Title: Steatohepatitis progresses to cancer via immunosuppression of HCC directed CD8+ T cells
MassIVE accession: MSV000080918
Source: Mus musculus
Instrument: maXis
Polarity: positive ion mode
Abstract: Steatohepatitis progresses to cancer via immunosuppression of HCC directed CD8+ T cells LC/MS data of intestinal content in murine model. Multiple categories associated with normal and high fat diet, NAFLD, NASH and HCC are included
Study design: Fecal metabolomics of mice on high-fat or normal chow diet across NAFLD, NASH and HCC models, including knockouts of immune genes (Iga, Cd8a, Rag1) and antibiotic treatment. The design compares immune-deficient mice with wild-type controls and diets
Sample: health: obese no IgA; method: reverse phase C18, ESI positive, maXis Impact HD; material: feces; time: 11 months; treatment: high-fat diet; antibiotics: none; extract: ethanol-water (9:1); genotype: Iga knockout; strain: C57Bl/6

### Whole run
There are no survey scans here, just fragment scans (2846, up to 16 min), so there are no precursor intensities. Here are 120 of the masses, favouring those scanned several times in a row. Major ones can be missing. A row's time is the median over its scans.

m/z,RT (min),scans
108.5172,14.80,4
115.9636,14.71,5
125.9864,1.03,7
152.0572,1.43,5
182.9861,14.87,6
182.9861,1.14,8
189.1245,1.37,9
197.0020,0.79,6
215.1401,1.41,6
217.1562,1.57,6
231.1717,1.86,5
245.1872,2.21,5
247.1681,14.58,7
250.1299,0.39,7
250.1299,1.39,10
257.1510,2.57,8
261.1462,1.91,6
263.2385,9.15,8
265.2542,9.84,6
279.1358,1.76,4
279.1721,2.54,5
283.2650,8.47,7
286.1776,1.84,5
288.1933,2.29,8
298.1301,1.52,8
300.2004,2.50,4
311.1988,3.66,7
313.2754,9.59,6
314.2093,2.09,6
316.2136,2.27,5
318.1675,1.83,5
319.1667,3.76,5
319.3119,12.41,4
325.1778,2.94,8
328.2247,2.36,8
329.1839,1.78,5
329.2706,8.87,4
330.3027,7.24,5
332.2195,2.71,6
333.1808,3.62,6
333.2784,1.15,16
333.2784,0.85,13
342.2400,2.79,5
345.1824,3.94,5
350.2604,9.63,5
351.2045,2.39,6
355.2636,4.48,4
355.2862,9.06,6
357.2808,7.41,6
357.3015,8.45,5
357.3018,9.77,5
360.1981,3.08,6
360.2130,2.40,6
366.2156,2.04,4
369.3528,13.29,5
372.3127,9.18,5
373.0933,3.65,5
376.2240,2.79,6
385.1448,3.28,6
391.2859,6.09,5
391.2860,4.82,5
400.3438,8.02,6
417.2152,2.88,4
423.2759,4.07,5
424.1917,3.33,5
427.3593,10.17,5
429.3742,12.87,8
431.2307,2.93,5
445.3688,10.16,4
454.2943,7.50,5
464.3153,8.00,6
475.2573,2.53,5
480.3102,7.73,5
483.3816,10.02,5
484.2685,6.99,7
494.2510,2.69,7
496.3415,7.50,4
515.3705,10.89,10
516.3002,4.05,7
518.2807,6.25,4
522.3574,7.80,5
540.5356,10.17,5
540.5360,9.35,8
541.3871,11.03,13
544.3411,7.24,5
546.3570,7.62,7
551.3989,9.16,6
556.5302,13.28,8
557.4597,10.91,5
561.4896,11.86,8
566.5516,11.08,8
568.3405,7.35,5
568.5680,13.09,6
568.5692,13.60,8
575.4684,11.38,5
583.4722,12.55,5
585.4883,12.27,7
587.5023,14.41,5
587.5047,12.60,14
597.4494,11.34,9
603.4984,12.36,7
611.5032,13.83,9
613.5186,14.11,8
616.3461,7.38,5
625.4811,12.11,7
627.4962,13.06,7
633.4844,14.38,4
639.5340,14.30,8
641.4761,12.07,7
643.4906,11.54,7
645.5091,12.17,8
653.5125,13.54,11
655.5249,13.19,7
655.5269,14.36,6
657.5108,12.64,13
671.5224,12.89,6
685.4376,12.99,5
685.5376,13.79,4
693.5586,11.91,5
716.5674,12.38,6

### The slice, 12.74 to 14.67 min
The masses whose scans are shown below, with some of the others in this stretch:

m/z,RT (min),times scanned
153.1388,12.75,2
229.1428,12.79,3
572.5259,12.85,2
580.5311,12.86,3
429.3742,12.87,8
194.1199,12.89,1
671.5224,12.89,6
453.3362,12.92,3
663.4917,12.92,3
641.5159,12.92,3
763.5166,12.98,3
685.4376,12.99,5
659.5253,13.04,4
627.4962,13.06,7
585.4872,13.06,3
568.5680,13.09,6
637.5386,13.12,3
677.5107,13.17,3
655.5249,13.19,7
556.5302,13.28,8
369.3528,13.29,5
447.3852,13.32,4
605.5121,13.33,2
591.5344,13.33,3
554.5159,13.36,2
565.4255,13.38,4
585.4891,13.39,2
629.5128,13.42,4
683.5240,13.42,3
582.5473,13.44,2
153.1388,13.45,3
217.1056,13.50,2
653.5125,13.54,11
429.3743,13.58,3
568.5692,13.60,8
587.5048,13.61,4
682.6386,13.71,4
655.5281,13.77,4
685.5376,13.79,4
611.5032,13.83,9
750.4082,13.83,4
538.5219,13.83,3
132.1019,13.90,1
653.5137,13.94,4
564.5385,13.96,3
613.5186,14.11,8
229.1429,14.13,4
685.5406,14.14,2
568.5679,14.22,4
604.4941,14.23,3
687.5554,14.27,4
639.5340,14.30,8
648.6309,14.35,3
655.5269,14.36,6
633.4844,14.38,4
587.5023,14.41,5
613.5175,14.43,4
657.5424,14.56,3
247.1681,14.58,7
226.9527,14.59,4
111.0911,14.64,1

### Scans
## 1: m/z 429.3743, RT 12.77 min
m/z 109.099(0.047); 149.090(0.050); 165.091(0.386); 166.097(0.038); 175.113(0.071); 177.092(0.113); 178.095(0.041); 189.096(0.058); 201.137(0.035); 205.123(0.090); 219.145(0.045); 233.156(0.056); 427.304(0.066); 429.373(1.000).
Composition C29H49O2+; not identified further.
Annotated peaks: 429.373: precursor | 233.156: C15H21O2+ | 205.123: C13H17O2+ | 177.092: C11H13O2+ | 175.113: C12H15O+ | 165.091: C10H13O2+

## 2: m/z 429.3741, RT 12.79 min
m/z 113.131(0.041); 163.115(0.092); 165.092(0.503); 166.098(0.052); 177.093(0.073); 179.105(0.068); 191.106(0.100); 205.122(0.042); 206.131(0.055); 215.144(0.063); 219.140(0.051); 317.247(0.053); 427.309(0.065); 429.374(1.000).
C29H49O2+; most likely C29H48O2 as [M+H]+. No structure assigned. Likely class: Prenol lipids.
Annotated peaks: 429.374: precursor | 317.247: C21H33O2+ | 215.144: C15H19O+ | 205.122: C13H17O2+ | 191.106: C12H15O2+ | 165.092: C10H13O2+ | 113.131: C8H17+

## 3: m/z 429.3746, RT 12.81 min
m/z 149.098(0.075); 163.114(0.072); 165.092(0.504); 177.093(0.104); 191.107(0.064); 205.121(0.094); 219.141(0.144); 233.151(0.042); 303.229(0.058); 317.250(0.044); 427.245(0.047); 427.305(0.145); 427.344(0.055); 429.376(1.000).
Composition C29H49O2+; not identified further.
Annotated peaks: 429.376: precursor | 317.250: C21H33O2+ | 205.121: C13H17O2+ | 191.107: C12H15O2+ | 165.092: C10H13O2+

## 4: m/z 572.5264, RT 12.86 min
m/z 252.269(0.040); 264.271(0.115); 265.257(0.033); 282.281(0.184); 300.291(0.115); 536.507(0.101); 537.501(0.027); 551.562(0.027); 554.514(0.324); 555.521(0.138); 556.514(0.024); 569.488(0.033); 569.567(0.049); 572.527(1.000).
C34H70NO5+; most likely C34H69NO5 as [M+H]+. No structure assigned.
Annotated peaks: 572.527: precursor | 554.514: C34H68NO4+ | 536.507: C34H66NO3+ | 300.291: C18H38NO2+ | 282.281: C18H36NO+ | 264.271: C18H34N+ | 252.269: C17H34N+

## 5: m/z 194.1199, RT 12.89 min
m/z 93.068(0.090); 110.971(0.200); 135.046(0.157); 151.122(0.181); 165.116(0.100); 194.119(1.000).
Best ion formula, uncertain: C11H16NO2+. This scan alone may not settle the call.

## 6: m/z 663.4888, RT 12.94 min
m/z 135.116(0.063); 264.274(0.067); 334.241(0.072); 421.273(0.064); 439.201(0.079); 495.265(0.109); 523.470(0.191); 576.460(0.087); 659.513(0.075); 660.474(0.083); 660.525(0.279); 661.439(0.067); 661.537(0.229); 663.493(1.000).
Best ion formula, uncertain: C36H68N2NaO7+. This ion alone may not settle the call.

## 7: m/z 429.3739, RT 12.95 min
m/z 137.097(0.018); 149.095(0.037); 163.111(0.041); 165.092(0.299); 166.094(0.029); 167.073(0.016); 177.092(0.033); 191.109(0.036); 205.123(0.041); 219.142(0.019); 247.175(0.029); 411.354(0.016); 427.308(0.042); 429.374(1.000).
Composition C29H49O2+; not identified further. Likely class: Prenol lipids.
Chance of each structure for C29H48O2 [M+H]+: 26% Cc1c(C)c2c(c(C)c1O)CCC(C)(C=CCC(C)CCCC(C)CCCC(C)C)O2 | 74% other
Annotated peaks: 429.374: precursor | 205.123: C13H17O2+ | 177.092: C11H13O2+ | 165.092: C10H13O2+ | 163.111: C11H15O+ | 149.095: C10H13O+ | 137.097: C9H13O+

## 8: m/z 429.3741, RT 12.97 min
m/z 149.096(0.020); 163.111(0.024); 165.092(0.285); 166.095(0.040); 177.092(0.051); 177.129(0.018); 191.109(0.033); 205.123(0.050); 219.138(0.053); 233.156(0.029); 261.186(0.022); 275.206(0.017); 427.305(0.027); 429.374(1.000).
Composition C29H49O2+; not identified further.
Annotated peaks: 429.374: precursor | 261.186: C17H25O2+ | 219.138: C14H19O2+ | 205.123: C13H17O2+ | 177.092: C11H13O2+ | 165.092: C10H13O2+ | 163.111: C11H15O+ | 149.096: C10H13O+

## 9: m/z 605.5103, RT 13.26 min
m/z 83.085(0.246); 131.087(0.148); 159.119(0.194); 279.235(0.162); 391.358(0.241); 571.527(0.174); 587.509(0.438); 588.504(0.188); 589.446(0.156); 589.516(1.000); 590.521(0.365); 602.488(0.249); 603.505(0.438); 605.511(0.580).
Best ion formula, uncertain: C38H69O5+. This scan alone may not settle the call.

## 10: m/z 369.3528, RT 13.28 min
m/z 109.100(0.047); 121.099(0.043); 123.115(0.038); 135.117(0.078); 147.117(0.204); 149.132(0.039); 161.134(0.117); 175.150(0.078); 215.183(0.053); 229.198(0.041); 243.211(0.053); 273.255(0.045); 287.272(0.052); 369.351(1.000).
Composition C27H45+; not identified further. Likely class: Steroids and steroid derivatives.
Annotated peaks: 369.351: precursor | 287.272: C21H35+ | 243.211: C18H27+ | 161.134: C12H17+ | 149.132: C11H17+ | 147.117: C11H15+ | 135.117: C10H15+ | 109.100: C8H13+

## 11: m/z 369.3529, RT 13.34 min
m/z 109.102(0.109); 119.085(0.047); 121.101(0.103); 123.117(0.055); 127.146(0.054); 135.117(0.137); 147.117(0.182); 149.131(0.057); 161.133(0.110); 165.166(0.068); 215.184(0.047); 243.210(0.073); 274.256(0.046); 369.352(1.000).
Composition C27H45+; not identified further. Likely class: Steroids and steroid derivatives.
Annotated peaks: 369.352: precursor | 243.210: C18H27+ | 161.133: C12H17+ | 149.131: C11H17+ | 147.117: C11H15+ | 135.117: C10H15+ | 123.117: C9H15+ | 121.101: C9H13+ | 119.085: C9H11+ | 109.102: C8H13+

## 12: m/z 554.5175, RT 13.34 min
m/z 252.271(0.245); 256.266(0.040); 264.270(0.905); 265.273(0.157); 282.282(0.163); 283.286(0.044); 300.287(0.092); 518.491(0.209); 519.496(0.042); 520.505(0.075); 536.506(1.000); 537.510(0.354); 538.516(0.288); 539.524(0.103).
C34H68NO4+; most likely C34H67NO4 as [M+H]+. No structure assigned. Likely class: Organooxygen compounds.
Annotated peaks: 536.506: C34H66NO3+ | 518.491: C34H64NO2+ | 282.282: C18H36NO+ | 264.270: C18H34N+

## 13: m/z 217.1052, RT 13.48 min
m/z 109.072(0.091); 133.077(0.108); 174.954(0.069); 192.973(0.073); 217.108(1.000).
Likely inorganic or metal-containing ion. This scan alone may not settle the call.

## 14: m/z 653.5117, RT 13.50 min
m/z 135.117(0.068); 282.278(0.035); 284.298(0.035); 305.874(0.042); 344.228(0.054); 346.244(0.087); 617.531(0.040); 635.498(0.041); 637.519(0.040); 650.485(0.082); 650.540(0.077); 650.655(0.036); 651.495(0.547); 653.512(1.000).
Best ion formula, uncertain: C40H70NaO5+. This ion alone may not settle the call.

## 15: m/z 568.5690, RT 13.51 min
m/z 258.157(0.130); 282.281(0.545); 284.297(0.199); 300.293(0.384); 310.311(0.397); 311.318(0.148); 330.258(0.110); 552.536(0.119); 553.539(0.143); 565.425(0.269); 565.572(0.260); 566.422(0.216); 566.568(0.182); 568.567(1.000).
Best ion formula, uncertain: C36H74NO3+.

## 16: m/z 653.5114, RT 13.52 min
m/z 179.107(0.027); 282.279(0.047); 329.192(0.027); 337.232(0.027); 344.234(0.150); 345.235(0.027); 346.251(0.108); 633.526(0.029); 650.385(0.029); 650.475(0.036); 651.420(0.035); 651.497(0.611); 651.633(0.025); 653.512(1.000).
Best ion formula, uncertain: C40H70NaO5+. This ion alone may not settle the call.

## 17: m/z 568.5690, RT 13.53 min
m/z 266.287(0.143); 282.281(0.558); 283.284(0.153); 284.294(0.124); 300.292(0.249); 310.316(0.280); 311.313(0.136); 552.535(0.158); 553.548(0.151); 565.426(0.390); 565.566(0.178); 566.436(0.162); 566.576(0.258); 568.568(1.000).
Best ion formula, uncertain: C36H74NO3+.

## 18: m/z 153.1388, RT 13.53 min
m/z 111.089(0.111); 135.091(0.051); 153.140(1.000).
Best ion formula, uncertain: C9H17N2+. This scan alone may not settle the call.

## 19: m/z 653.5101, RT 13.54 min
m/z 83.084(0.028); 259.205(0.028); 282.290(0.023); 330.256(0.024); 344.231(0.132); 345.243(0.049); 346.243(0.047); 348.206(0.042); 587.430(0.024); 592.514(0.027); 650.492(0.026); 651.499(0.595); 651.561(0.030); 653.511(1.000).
Best ion formula, uncertain: C40H70NaO5+. This ion alone may not settle the call.

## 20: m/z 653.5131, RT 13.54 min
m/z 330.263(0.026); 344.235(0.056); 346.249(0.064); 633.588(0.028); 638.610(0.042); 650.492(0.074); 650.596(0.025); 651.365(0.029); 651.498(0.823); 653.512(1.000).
Best ion formula, uncertain: C40H70NaO5+. This ion alone may not settle the call.

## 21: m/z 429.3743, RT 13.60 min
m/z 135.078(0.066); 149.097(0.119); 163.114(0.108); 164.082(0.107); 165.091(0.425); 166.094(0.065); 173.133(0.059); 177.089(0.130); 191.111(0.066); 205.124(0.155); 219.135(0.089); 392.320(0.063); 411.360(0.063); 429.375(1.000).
Composition C29H49O2+; not identified further.
Annotated peaks: 429.375: precursor | 411.360: C29H47O+ | 205.124: C13H17O2+ | 173.133: C13H17+ | 165.091: C10H13O2+ | 149.097: C10H13O+

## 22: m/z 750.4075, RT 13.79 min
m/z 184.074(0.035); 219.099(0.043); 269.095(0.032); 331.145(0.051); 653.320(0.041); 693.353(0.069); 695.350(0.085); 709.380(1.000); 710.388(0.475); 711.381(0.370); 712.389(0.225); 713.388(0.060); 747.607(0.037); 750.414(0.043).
Candidate ion formulas, none certain: C39H60NO13+ 0.22.

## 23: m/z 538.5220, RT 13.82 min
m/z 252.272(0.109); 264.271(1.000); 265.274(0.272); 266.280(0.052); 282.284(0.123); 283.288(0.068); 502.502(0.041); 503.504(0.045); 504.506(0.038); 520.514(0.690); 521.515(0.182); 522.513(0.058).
C34H67NO3, seen as [M+H]+: Cer 18:1;O2/16:0. Double-bond positions are not determined.
Annotated peaks: 502.502: C34H64NO+ | 264.271: C18H34N+

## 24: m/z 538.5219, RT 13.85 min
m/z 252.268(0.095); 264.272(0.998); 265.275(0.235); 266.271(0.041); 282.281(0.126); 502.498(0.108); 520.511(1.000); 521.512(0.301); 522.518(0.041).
Lipid: Cer 18:1;O2/16:0 (C34H67NO3, [M+H]+).
Annotated peaks: 520.511: C34H66NO2+ | 502.498: C34H64NO+ | 282.281: C18H36NO+ | 252.268: C17H34N+

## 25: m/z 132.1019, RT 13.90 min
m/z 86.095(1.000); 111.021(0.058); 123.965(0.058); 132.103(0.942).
C6H14NO2+; most likely C6H13NO2 as [M+H]+. No structure assigned. Likely class: Carboxylic acids and derivatives.
Annotated peaks: 132.103: precursor | 86.095: C5H12N+

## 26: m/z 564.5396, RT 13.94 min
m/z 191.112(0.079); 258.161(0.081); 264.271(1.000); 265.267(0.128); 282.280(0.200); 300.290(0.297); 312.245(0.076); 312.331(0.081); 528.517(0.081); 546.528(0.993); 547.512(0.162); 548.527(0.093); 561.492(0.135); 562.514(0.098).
Cer 18:1;O2/18:1, C36H69NO3, [M+H]+; ceramide by its class-specific fragments. Double-bond positions are not determined.
Annotated peaks: 547.512: C36H67O3+ | 546.528: C36H68NO2+ | 528.517: C36H66NO+ | 300.290: C18H38NO2+ | 282.280: C18H36NO+ | 264.271: C18H34N+

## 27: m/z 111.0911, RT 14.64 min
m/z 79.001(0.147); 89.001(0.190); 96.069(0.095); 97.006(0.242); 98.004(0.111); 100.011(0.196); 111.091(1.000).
Best ion formula, uncertain: C6H11N2+. This scan alone may not settle the call.

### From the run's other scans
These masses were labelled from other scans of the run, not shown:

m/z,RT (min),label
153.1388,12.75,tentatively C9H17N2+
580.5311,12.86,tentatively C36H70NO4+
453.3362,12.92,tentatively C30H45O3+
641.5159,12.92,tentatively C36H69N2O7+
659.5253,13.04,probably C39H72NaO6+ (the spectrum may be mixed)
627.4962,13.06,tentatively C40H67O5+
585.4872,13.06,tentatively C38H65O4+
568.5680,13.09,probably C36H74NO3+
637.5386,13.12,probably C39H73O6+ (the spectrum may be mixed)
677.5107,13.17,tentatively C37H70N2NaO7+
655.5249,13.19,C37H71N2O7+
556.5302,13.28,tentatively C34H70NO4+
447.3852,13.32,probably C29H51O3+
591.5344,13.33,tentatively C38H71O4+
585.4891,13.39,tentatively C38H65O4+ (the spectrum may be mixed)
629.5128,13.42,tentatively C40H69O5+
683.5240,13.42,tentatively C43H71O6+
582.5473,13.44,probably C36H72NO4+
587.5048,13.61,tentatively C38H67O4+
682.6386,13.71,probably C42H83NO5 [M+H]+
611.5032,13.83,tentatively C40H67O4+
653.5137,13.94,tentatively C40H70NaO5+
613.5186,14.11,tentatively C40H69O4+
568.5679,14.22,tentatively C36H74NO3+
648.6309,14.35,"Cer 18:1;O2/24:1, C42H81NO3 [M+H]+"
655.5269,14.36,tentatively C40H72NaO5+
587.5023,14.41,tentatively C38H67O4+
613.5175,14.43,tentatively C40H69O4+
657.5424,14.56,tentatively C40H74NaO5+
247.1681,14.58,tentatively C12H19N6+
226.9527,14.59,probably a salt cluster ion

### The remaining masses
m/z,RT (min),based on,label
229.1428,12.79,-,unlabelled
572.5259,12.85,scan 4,probably C34H69NO5 [M+H]+
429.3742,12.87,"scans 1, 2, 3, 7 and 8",probably C29H48O2 [M+H]+
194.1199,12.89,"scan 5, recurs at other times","tentatively C11H16NO2+ (perhaps background, or a peak's tail)"
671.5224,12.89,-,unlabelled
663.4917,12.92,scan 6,tentatively C36H68N2NaO7+
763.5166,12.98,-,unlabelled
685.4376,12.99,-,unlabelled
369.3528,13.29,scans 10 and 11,C27H45+
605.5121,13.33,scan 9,tentatively C38H69O5+
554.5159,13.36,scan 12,probably C34H67NO4 [M+H]+
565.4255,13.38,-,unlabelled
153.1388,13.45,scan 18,tentatively C9H17N2+
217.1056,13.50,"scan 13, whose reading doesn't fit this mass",unlabelled
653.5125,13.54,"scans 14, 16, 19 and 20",tentatively C40H70NaO5+
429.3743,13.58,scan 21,C29H49O2+
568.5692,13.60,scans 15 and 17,tentatively C36H74NO3+
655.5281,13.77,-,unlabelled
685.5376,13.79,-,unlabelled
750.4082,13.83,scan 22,unlabelled
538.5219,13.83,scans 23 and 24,"putatively Cer 18:1;O2/16:0, C34H67NO3 [M+H]+"
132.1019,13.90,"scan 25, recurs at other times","probably C6H13NO2 [M+H]+ (perhaps background, or a peak's tail)"
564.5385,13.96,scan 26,"Cer 18:1;O2/18:1, C36H69NO3 [M+H]+"
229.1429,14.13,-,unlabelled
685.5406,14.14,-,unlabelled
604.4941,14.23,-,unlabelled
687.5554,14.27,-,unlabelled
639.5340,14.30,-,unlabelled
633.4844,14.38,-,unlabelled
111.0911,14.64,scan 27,tentatively C6H11N2+